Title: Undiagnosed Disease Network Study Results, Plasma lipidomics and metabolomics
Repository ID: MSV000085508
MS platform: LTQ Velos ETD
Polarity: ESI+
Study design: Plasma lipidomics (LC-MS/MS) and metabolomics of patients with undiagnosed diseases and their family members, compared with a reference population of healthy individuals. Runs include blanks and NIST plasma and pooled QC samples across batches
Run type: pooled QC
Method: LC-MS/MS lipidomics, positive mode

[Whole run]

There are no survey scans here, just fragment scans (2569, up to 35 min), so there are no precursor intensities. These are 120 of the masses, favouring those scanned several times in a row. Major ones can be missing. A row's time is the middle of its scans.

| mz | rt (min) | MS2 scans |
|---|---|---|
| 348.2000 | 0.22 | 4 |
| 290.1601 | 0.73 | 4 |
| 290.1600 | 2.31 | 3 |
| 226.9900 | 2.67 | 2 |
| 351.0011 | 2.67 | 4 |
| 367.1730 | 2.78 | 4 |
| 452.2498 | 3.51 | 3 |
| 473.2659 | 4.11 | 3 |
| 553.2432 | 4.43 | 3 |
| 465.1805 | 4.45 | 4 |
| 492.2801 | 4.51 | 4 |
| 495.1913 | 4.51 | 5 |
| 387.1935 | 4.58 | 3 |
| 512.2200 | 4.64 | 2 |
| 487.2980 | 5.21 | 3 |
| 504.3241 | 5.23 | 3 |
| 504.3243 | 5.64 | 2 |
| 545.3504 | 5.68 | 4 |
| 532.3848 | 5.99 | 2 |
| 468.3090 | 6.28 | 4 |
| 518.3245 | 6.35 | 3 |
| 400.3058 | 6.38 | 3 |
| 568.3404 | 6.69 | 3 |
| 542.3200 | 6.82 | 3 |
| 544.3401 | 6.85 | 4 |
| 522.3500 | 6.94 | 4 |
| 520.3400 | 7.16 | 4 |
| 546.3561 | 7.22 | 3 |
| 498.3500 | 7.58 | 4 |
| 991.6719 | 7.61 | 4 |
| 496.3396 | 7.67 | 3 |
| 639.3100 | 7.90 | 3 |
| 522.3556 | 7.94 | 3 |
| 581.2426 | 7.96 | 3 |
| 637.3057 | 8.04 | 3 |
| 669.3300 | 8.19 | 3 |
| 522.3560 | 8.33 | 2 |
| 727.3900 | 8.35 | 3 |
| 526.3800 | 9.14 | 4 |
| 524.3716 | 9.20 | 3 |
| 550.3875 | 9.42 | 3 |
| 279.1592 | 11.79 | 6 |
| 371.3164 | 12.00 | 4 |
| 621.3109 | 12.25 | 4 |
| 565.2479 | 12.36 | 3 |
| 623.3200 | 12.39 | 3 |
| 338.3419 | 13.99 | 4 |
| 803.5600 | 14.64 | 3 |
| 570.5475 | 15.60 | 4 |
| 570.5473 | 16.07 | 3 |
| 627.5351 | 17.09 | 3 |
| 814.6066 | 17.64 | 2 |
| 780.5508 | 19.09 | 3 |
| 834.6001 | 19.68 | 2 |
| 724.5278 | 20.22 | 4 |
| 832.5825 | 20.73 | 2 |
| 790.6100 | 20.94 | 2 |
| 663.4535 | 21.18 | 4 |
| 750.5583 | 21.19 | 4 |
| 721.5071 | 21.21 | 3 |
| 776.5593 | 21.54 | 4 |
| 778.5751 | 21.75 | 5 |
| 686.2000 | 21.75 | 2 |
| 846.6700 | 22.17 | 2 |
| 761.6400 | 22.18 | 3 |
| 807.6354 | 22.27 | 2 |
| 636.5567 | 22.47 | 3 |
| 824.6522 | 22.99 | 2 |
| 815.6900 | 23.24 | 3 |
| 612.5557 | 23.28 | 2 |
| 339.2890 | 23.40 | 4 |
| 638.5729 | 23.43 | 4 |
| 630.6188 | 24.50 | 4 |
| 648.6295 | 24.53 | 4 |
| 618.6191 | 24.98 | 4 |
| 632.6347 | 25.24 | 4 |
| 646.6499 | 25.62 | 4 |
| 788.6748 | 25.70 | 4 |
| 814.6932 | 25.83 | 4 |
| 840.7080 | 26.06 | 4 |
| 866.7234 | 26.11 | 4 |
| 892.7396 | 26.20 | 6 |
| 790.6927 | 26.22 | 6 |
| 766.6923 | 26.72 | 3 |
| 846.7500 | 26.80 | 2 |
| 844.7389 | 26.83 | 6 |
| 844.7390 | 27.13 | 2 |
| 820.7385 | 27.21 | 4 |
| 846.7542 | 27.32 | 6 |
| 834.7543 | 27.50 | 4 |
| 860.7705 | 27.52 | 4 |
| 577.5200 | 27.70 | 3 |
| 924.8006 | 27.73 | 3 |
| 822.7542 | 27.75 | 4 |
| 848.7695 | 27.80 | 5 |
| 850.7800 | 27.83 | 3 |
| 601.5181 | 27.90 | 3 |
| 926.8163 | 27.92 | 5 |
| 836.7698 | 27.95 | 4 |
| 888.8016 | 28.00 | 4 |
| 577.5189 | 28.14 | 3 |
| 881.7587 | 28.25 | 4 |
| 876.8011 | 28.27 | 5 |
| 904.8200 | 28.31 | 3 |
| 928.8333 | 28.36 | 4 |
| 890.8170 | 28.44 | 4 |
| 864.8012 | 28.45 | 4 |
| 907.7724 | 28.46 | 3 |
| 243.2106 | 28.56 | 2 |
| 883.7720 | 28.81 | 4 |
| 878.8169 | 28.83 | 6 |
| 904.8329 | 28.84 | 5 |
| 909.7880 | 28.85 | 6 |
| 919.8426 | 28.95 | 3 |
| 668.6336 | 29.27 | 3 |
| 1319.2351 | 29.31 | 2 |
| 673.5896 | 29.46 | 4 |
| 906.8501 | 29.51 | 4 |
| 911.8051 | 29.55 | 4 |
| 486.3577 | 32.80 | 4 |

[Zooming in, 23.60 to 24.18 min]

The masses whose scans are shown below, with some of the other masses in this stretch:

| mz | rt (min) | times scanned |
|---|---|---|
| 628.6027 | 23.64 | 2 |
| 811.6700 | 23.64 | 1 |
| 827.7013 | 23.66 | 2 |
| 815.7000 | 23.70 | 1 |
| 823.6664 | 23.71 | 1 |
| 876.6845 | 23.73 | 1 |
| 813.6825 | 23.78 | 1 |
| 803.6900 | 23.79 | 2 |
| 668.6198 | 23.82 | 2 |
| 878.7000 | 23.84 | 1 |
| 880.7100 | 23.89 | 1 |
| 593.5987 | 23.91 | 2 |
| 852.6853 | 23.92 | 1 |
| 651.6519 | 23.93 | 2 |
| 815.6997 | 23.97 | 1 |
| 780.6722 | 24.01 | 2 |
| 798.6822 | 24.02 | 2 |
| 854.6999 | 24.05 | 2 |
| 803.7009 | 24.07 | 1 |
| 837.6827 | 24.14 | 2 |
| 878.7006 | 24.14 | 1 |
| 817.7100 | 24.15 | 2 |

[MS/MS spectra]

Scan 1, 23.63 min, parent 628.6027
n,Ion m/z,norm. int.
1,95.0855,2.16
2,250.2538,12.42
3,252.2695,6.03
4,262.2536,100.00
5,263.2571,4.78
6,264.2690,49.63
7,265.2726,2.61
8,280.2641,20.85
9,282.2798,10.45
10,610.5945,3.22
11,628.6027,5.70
Composition C42H78NO2+; not identified further.
Peaks:
  250.2538 = C17H32N+
  252.2695 = C17H34N+
  262.2536 = C18H32N+
  264.2690 = C18H34N+
  280.2641 = C18H34NO+
  282.2798 = C18H36NO+
  628.6027 = C42H78NO2+ (precursor)

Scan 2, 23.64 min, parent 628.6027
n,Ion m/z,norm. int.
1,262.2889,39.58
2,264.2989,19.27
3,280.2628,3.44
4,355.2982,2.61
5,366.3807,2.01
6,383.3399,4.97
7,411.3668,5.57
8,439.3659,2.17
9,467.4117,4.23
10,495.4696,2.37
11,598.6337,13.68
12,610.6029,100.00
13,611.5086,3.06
Composition C42H78NO2+; not identified further. A better scan would help confirm this. Some main peaks are unassigned, so the spectrum may be mixed.

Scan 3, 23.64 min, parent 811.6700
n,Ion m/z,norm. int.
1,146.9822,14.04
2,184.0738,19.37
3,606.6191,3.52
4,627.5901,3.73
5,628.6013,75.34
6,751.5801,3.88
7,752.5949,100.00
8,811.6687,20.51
Likely the lipid SM 40:0;O2 (C45H93N2O6P, [M+Na]+).
Peaks:
  146.9822 = C2H5NaO4P+
  752.5949 = C42H84NNaO6P+ (C3H9N lost)
  811.6687 = C45H93N2NaO6P+ (precursor)

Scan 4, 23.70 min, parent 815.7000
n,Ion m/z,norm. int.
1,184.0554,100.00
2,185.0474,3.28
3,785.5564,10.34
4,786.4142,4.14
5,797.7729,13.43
Composition C47H96N2O6P+; not identified further. A better scan would help confirm this. Some main peaks are unassigned, so the spectrum may be mixed.

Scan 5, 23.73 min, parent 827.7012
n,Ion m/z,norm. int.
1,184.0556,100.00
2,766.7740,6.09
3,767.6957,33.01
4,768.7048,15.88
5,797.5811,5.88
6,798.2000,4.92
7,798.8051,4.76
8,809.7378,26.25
Best ion formula, uncertain: C48H96N2O6P+. A better scan would help confirm this. Some main peaks are unassigned, so the spectrum may be mixed.

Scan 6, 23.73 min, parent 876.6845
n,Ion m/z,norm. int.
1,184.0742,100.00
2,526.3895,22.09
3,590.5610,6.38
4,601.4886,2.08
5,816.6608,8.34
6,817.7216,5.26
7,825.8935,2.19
Level 3: PC O-44:6 | C52H94NO7P | [M+H]+.
Peaks:
  184.0742 = C5H15NO4P+
  816.6608 = C50H91NO5P+ (C2H4O2 lost)

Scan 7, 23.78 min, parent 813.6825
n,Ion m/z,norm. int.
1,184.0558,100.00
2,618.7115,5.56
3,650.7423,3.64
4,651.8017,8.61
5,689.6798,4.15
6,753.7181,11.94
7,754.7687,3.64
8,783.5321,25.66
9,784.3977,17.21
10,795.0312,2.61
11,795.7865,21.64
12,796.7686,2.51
Best ion formula, uncertain: C47H94N2O6P+. A better scan would help confirm this. Some main peaks are unassigned, so the spectrum may be mixed.

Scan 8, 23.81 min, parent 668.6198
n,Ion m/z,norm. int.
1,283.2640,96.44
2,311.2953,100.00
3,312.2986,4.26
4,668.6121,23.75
Best ion formula, uncertain: C41H82NO5+.
Peaks:
  283.2640 = C18H35O2+
  311.2953 = C20H39O2+
  668.6121 = C41H82NO5+ (precursor)

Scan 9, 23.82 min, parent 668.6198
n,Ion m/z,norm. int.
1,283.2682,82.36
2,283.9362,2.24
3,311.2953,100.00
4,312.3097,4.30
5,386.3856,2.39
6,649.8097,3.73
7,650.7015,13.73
Best ion formula, uncertain: C41H82NO5+.
Peaks:
  311.2953 = C20H39O2+

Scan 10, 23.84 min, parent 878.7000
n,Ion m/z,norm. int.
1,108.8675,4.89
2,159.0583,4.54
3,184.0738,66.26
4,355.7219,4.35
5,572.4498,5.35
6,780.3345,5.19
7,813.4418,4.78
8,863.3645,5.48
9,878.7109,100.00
[M+H]+ of PC O-44:5, C52H96NO7P (rule-based lipid annotation).
Peaks:
  184.0738 = C5H15NO4P+
  878.7109 = C52H97NO7P+ (precursor)

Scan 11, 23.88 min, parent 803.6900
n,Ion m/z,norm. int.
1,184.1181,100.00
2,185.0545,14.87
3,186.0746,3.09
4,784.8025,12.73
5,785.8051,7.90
Best ion formula, uncertain: C46H94N2O6P+. The selected precursor is its M+2 isotope peak.

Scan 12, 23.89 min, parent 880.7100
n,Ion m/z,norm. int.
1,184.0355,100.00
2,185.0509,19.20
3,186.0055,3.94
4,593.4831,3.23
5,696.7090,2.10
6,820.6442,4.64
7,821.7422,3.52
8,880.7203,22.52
Best ion formula, uncertain: C52H97NO7P+. The selected precursor is its M+2 isotope peak.

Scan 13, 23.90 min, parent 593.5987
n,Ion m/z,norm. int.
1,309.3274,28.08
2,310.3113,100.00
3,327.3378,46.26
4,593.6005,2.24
[M+H]+ of C38H76N2O2; probably CCCCCCCCCCCCCCCCCC(=O)NCCNC(=O)CCCCCCCCCCCCCCCCC or a near isomer. Likely class: Fatty Acyls.
Peaks:
  309.3274 = C20H41N2+
  310.3113 = C20H40NO+
  327.3378 = C20H43N2O+
  593.6005 = C38H77N2O2+ (precursor)

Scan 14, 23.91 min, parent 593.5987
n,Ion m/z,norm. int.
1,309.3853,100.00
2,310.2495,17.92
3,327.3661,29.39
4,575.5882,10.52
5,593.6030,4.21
Best ion formula, uncertain: C38H77N2O2+. A better scan would help confirm this. Some main peaks are unassigned, so the spectrum may be mixed.

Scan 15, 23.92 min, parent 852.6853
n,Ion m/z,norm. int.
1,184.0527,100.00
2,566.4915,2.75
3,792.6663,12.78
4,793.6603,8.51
Likely the lipid PC O-42:4 (C50H94NO7P, [M+H]+). A better scan would help confirm this.
Peaks:
  792.6663 = C48H91NO5P+ (C2H4O2 lost)

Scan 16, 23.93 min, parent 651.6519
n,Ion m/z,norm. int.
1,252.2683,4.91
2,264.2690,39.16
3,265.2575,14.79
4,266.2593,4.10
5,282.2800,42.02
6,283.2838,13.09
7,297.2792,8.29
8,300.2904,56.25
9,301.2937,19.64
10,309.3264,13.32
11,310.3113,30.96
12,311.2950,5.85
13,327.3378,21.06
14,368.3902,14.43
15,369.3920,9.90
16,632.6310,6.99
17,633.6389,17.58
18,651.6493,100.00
Likely inorganic or metal-containing ion. A better scan would help confirm this.

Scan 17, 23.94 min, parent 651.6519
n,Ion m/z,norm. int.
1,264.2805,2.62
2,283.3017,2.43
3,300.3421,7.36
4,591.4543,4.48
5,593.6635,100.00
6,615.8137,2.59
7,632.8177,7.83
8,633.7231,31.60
Likely inorganic or metal-containing ion.

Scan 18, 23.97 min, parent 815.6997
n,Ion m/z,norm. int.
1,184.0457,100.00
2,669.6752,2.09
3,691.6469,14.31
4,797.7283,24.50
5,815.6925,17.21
Best ion formula, uncertain: C47H96N2O6P+. Some main peaks are unassigned, so the spectrum may be mixed.

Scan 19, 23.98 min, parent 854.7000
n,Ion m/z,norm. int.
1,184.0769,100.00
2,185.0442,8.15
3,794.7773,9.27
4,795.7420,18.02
Best ion formula, uncertain: C50H97NO7P+. A better scan would help confirm this.
Peaks:
  184.0769 = C12H10NO+

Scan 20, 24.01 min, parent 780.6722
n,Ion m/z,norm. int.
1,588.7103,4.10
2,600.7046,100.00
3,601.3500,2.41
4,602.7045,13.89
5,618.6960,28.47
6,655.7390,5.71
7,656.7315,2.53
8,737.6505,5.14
Composition C47H90NO7+; not identified further. A better scan would help confirm this. Some main peaks are unassigned, so the spectrum may be mixed.

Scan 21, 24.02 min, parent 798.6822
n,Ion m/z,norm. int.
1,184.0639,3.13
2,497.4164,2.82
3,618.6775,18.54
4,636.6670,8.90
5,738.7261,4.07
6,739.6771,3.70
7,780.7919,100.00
Composition C47H92NO8+; not identified further. A better scan would help confirm this. Some main peaks are unassigned, so the spectrum may be mixed.

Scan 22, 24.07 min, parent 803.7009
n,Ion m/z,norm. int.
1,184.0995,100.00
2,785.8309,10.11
Likely formula C46H95N2O6P ([M+H]+, ion C46H96N2O6P+). A better scan would help confirm this.
Peaks:
  184.0995 = C12H12N2+•

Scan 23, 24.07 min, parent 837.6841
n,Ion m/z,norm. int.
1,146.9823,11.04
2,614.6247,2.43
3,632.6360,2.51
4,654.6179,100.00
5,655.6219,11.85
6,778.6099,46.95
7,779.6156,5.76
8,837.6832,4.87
Likely formula C47H95N2O6P ([M+Na]+, ion C47H95N2NaO6P+). Likely class: Sphingolipids.
Peaks:
  146.9823 = C2H5NaO4P+
  778.6099 = C44H86NNaO6P+ (C3H9N lost)
  837.6832 = C47H95N2NaO6P+ (precursor)

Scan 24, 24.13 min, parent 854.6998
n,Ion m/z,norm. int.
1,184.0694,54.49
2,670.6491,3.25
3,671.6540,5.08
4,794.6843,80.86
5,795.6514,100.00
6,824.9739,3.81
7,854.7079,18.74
Likely formula C50H96NO7P ([M+H]+, ion C50H97NO7P+).

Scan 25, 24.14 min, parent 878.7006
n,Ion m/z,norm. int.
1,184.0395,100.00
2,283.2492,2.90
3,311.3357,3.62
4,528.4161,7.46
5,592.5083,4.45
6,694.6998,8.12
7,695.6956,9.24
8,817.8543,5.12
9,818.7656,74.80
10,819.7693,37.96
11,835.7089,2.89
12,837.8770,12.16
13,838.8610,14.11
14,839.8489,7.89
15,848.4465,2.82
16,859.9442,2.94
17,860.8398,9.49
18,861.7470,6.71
Best ion formula, uncertain: C52H97NO7P+. A better scan would help confirm this.

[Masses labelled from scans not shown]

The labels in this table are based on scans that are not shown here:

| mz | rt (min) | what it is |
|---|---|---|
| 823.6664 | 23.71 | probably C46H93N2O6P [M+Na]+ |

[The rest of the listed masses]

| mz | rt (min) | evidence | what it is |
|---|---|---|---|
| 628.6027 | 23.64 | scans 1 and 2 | C42H78NO2+ |
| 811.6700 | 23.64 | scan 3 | likely SM 40:0;O2, C45H93N2O6P [M+Na]+ |
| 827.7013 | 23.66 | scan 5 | tentatively C48H96N2O6P+ (the spectrum may be mixed) |
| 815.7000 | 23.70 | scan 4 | probably C47H96N2O6P+ (the spectrum may be mixed) |
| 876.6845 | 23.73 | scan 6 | PC O-44:6, C52H94NO7P [M+H]+ |
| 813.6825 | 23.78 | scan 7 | tentatively C47H94N2O6P+ (the spectrum may be mixed) |
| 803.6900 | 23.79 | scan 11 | perhaps an isotope peak of C46H94N2O6P+ |
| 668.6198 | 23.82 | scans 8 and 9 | tentatively C41H82NO5+ |
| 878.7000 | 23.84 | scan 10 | PC O-44:5, C52H96NO7P [M+H]+ |
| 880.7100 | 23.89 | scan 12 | perhaps an isotope peak of C52H97NO7P+ |
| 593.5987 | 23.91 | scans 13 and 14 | likely CCCCCCCCCCCCCCCCCC(=O)NCCNC(=O)CCCCCCCCCCCCCCCCC or an isomer, C38H76N2O2 [M+H]+, usually a lab contaminant |
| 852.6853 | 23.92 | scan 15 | likely PC O-42:4, C50H94NO7P [M+H]+ |
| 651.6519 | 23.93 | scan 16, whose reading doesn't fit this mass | not assigned |
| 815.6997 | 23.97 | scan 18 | tentatively C47H96N2O6P+ (the spectrum may be mixed) |
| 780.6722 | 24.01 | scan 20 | probably C47H90NO7+ (the spectrum may be mixed) |
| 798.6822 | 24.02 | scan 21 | probably C47H92NO8+ (the spectrum may be mixed) |
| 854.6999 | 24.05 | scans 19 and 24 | probably C50H96NO7P [M+H]+ |
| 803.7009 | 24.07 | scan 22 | probably C46H95N2O6P [M+H]+ |
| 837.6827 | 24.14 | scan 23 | probably C47H95N2O6P [M+Na]+ |
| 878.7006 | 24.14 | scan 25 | tentatively C52H97NO7P+ |
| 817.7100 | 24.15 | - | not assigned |